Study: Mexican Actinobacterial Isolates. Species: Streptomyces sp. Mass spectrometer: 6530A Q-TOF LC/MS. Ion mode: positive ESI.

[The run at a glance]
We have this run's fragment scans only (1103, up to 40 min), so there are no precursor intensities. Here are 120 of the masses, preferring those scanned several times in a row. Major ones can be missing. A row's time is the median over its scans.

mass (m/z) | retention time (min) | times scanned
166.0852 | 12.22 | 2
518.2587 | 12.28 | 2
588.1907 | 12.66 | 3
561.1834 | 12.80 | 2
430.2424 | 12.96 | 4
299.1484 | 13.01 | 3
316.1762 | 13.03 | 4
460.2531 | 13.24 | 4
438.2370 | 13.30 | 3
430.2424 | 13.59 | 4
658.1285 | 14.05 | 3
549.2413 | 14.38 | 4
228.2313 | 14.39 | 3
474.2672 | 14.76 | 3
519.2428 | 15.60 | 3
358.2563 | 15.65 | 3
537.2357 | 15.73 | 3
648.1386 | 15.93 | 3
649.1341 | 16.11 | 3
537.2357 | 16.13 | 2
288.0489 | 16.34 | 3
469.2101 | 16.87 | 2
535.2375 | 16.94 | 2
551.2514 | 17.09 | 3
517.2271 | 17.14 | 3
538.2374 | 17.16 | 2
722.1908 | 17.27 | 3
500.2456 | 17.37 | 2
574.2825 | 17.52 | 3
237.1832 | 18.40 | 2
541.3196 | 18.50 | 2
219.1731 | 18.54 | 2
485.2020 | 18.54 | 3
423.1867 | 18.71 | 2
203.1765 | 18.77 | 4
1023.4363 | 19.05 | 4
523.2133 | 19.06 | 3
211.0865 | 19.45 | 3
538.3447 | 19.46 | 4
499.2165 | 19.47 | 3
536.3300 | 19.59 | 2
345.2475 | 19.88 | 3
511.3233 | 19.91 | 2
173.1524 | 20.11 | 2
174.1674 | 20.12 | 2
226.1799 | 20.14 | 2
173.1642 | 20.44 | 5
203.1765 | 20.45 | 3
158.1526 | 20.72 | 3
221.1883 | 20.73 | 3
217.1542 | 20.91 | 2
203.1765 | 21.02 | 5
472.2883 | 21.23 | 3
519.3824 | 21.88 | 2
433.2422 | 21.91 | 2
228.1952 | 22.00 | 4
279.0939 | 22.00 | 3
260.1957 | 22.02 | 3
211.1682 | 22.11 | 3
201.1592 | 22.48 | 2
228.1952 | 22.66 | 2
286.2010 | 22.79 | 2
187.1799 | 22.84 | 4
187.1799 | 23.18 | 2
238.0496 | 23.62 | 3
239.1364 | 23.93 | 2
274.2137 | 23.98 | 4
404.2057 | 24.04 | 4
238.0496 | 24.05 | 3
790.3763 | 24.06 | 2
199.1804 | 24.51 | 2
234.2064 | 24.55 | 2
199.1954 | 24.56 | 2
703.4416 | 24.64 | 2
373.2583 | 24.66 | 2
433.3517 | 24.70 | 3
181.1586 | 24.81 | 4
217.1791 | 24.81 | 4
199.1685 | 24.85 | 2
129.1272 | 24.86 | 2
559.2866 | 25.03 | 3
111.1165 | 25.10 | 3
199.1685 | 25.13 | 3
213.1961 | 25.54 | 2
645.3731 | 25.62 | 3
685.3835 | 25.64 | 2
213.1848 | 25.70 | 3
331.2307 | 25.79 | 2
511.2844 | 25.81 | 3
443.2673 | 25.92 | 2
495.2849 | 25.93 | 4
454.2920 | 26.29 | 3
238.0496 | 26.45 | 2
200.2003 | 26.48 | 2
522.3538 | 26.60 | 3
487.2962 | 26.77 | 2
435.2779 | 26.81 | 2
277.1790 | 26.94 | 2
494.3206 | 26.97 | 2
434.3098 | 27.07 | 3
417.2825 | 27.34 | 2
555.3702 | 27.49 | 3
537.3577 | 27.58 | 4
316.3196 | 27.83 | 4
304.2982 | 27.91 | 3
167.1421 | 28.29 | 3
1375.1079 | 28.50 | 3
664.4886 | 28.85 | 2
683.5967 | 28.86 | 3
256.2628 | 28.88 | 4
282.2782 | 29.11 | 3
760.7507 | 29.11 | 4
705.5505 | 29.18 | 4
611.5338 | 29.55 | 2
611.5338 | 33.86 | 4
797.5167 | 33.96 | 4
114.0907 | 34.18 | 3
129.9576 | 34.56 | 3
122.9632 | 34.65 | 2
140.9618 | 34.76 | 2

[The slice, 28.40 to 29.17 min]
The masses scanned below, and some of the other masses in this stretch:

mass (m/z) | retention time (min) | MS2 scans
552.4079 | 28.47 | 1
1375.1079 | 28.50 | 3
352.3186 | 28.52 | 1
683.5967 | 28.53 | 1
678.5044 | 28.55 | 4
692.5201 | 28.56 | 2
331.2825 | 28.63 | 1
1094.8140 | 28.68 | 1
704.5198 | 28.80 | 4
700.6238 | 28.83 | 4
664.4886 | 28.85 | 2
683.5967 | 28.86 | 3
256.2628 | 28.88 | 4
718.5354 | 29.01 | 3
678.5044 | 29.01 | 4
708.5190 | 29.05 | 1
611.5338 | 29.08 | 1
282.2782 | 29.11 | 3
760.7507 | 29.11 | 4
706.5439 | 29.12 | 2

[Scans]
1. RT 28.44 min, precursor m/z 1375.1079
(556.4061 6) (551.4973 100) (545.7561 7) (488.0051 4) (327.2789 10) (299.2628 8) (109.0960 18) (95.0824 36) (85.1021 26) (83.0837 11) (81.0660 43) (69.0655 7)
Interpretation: By mass alone: 85.1021 C6H13+, 83.0837 C6H11+.

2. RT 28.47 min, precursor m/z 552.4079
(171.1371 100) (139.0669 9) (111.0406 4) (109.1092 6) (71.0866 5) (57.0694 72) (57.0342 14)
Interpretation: By mass alone: 71.0866 C5H11+, 57.0694 C4H9+, 57.0342 C3H5O+.

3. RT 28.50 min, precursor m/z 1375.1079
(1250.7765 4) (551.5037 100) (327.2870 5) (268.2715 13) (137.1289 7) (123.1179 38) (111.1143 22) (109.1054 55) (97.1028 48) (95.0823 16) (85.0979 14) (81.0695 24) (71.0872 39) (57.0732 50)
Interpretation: By mass alone: 123.1179 C9H15+, 97.1028 C7H13+, 71.0872 C5H11+.

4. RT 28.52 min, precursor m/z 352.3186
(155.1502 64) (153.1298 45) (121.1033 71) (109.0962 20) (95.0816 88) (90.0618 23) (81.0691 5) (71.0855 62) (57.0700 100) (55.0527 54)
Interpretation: Ion formula probably C22H42NO2+. This scan alone may not settle the call. Much of the strong signal is not assigned to this ion.

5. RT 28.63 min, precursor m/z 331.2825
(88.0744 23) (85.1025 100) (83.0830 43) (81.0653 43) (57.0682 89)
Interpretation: Ion C19H39O4+, likely [M+H]+ of C19H38O4; structure open.
Peaks: 57.0682 = C4H9+; 85.1025 = C6H13+
Ranked candidates for C19H38O4 [M+H]+: 2-(2-hydroxyethoxy)ethyl pentadecanoate, CCCCCCCCCCCCCCC(=O)OCCOCCO: 0.44; none of these: 0.56

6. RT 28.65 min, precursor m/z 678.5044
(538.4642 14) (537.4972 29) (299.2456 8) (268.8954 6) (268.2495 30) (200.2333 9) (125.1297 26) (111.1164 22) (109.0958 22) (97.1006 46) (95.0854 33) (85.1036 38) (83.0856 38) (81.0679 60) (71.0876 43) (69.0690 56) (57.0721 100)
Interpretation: Ion formula probably C36H73NO8P+. This scan alone may not settle the call.
Peaks: 69.0690 = C5H9+; 81.0679 = C6H9+; 83.0856 = C6H11+; 95.0854 = C7H11+; 97.1006 = C7H13+; 111.1164 = C8H15+; 538.4642 = C29H65NO5P+

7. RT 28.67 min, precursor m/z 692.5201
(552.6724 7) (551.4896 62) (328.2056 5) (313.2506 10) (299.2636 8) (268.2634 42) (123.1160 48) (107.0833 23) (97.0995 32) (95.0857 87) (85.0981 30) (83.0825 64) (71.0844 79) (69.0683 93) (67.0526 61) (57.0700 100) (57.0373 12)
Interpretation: Probably PE 32:0, C37H74NO8P, as [M+H]+.
Peaks: 57.0700 = C4H9+; 67.0526 = C5H7+; 69.0683 = C5H9+; 71.0844 = C5H11+; 95.0857 = C7H11+; 97.0995 = C7H13+; 123.1160 = C9H15+; 268.2634 = C17H34NO+; 313.2506 = C22H33O+

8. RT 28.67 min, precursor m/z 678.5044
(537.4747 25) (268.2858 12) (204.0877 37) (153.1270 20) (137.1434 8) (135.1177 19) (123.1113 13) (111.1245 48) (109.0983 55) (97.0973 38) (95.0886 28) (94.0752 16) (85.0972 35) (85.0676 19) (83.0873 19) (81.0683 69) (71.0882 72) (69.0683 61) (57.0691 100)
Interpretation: Ion formula probably C36H73NO8P+. Much of the strong signal is not assigned to this ion.

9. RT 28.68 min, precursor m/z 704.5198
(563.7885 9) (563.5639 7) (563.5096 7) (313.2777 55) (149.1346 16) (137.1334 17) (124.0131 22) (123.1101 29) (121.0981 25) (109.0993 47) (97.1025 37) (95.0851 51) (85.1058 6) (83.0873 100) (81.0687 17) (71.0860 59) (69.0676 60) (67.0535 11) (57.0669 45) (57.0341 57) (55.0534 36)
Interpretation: The ion is C38H75NO8P+. Likely class: Glycerophospholipids.
Peaks: 55.0534 = C4H7+; 57.0341 = C3H5O+; 67.0535 = C5H7+; 71.0860 = C5H11+; 81.0687 = C6H9+; 95.0851 = C7H11+; 97.1025 = C7H13+; 109.0993 = C8H13+; 137.1334 = C10H17+; 563.5096 = C33H72O4P+

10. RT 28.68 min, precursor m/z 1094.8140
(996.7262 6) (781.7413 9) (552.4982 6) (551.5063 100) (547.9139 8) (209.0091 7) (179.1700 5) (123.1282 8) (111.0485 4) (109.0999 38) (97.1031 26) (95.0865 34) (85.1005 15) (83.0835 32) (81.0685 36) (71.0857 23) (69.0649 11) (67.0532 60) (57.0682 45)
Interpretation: By mass alone: 95.0865 C7H11+, 85.1005 C6H13+, 83.0835 C6H11+, 71.0857 C5H11+, 57.0682 C4H9+.

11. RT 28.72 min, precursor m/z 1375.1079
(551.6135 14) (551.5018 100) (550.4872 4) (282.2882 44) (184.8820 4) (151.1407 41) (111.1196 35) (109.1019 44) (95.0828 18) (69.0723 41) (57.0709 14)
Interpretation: By mass alone: 109.1019 C8H13+, 57.0709 C4H9+.

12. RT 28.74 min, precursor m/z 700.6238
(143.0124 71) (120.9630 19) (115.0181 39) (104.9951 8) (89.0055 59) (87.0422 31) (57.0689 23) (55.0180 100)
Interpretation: By mass alone: 87.0422 C4H7O2+, 57.0689 C4H9+, 55.0180 C3H3O+.

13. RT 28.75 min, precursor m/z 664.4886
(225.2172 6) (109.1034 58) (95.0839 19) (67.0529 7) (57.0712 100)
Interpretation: Ion formula probably C35H71NO8P+. Likely class: Glycerophospholipids.
Peaks: 57.0712 = C4H9+; 67.0529 = C5H7+; 95.0839 = C7H11+

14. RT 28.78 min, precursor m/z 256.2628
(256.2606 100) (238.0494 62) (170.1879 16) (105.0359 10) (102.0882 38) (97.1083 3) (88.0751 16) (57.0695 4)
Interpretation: The ion is C16H34NO+. This scan alone may not settle the call. Much of the strong signal is not assigned to this ion.

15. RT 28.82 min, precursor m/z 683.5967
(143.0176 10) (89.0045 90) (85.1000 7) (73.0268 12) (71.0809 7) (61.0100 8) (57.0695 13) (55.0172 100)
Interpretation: By mass alone: 85.1000 C6H13+, 73.0268 C3H5O2+, 57.0695 C4H9+, 55.0172 C3H3O+.

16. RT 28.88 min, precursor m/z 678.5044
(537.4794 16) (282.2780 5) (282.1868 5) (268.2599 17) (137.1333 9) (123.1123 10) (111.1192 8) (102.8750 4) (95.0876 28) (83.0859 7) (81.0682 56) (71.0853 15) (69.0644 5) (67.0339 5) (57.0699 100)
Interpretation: Probably PE 31:0, C36H72NO8P, as [M+H]+.
Peaks: 57.0699 = C4H9+; 71.0853 = C5H11+; 81.0682 = C6H9+; 83.0859 = C6H11+; 137.1333 = C10H17+; 268.2599 = C17H34NO+; 282.1868 = C19H24NO+; 282.2780 = C18H36NO+

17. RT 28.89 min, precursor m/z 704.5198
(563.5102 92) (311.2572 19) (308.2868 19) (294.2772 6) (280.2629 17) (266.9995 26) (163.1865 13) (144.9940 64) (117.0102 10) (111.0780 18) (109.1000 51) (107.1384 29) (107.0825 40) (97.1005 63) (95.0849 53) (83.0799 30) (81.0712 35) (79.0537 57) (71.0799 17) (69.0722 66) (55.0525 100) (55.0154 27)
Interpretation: Fragments are those of a phosphatidylethanolamine. Mass fits PE 33:1, C38H74NO8P, as [M+H]+.
Peaks: 55.0525 = C4H7+; 79.0537 = C6H7+; 81.0712 = C6H9+; 95.0849 = C7H11+; 97.1005 = C7H13+; 109.1000 = C8H13+; 280.2629 = C18H34NO+; 294.2772 = C19H36NO+; 311.2572 = C19H35O3+; 563.5102 = C33H72O4P+

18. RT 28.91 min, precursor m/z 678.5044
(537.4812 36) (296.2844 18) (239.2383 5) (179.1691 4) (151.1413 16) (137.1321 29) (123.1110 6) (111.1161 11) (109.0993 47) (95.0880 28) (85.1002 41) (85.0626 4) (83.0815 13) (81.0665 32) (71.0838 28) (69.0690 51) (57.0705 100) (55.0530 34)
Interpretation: Fragments are those of a phosphatidylethanolamine. Mass fits PE 31:0, C36H72NO8P, as [M+H]+.
Peaks: 55.0530 = C4H7+; 57.0705 = C4H9+; 69.0690 = C5H9+; 71.0838 = C5H11+; 85.1002 = C6H13+; 109.0993 = C8H13+; 111.1161 = C8H15+; 137.1321 = C10H17+; 239.2383 = C16H31O+

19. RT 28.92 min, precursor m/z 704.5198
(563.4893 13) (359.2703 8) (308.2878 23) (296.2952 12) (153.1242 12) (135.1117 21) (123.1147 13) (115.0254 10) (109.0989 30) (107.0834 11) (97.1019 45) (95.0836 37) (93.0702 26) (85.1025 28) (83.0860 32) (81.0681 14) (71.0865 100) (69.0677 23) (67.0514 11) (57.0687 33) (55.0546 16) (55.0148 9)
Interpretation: The ion is C38H75NO8P+. Likely class: Glycerophospholipids.
Peaks: 55.0546 = C4H7+; 57.0687 = C4H9+; 71.0865 = C5H11+; 81.0681 = C6H9+; 83.0860 = C6H11+; 85.1025 = C6H13+; 93.0702 = C7H9+; 95.0836 = C7H11+; 97.1019 = C7H13+; 123.1147 = C9H15+; 296.2952 = C19H38NO+

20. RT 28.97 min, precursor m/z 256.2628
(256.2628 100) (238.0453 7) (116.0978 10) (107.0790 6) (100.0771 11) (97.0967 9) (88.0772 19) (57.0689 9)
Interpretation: Ion C16H34NO+, likely [M+H]+ of C16H33NO; structure open.
Peaks: 57.0689 = C4H9+; 88.0772 = C4H10NO+; 100.0771 = C5H10NO+; 256.2628 = C16H34NO+ (precursor)
Ranked candidates for C16H33NO [M+H]+: Palmitamide, CCCCCCCCCCCCCCCC(N)=O: 0.34; none of these: 0.66

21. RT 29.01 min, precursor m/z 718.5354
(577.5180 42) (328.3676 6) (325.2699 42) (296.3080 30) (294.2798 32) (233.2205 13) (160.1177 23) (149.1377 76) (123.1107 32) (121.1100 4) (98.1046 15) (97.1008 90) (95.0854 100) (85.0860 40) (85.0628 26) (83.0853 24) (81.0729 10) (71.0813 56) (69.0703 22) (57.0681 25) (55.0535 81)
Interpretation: PE 34:1, C39H76NO8P, [M+H]+; phosphatidylethanolamine by its class-specific fragments. Sum composition; the individual chains are not resolved.
Peaks: 55.0535 = C4H7+; 57.0681 = C4H9+; 69.0703 = C5H9+; 83.0853 = C6H11+; 85.0628 = C5H9O+; 95.0854 = C7H11+; 97.1008 = C7H13+; 294.2798 = C19H36NO+; 325.2699 = C20H37O3+; 577.5180 = C37H69O4+

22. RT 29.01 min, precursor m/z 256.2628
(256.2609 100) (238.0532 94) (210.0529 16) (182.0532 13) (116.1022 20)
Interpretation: The ion is C16H34NO+. This scan alone may not settle the call. Much of the strong signal is not assigned to this ion.

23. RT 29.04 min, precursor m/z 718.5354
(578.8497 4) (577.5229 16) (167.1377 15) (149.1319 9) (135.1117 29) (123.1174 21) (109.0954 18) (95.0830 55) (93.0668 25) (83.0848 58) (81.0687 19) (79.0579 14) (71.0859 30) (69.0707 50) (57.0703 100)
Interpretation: The ion is C39H77NO8P+. Likely class: Glycerophospholipids.
Peaks: 57.0703 = C4H9+; 69.0707 = C5H9+; 71.0859 = C5H11+; 81.0687 = C6H9+; 83.0848 = C6H11+; 123.1174 = C9H15+; 149.1319 = C11H17+; 577.5229 = C37H69O4+

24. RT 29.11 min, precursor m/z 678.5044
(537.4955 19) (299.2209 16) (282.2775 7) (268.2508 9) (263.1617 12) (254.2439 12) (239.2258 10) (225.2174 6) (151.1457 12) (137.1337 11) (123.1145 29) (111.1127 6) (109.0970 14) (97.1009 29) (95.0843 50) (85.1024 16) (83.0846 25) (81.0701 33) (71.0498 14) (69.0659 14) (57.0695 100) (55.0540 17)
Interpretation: Ion formula probably C36H73NO8P+.
Peaks: 55.0540 = C4H7+; 57.0695 = C4H9+; 71.0498 = C4H7O+; 81.0701 = C6H9+; 83.0846 = C6H11+; 85.1024 = C6H13+; 95.0843 = C7H11+; 97.1009 = C7H13+; 137.1337 = C10H17+; 263.1617 = C16H23O3+; 282.2775 = C18H36NO+; 299.2209 = C17H31O4+

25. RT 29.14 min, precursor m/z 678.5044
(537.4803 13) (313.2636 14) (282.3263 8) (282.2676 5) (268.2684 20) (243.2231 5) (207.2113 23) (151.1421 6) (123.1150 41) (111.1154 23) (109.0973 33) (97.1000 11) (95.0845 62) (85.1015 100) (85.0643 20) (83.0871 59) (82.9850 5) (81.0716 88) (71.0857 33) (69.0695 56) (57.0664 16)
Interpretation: The ion is C36H73NO8P+. Likely class: Glycerophospholipids. This scan alone may not settle the call.
Peaks: 69.0695 = C5H9+; 71.0857 = C5H11+; 81.0716 = C6H9+; 83.0871 = C6H11+; 85.0643 = C5H9O+; 85.1015 = C6H13+; 95.0845 = C7H11+; 97.1000 = C7H13+; 111.1154 = C8H15+; 123.1150 = C9H15+; 207.2113 = C15H27+

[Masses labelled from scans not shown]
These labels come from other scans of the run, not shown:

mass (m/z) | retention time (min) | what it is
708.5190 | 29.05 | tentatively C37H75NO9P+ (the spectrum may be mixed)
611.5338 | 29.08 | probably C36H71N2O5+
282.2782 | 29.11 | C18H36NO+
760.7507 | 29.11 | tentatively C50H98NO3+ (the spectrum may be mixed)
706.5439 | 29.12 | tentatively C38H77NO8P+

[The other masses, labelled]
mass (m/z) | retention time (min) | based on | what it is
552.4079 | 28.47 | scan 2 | unlabelled
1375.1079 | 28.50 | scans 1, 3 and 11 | unlabelled
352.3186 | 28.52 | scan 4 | tentatively C22H42NO2+ (the spectrum may be mixed)
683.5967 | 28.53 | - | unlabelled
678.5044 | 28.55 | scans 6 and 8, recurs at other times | tentatively C36H73NO8P+ (perhaps background, or a peak's tail)
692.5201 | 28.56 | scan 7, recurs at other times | likely PE 32:0, C37H74NO8P [M+H]+ (perhaps background, or a peak's tail)
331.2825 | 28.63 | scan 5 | probably C19H38O4 [M+H]+
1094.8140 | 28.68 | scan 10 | unlabelled
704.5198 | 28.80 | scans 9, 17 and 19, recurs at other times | PE 33:1, C38H74NO8P [M+H]+ (perhaps background, or a peak's tail)
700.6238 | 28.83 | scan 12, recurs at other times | unlabelled (perhaps background, or a peak's tail)
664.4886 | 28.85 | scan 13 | tentatively C35H71NO8P+
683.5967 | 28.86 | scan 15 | unlabelled
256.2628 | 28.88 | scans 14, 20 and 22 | probably C16H33NO [M+H]+
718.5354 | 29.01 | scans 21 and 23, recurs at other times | PE 34:1, C39H76NO8P [M+H]+ (perhaps background, or a peak's tail)
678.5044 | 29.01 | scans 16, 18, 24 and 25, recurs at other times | likely PE 31:0, C36H72NO8P [M+H]+ (perhaps background, or a peak's tail)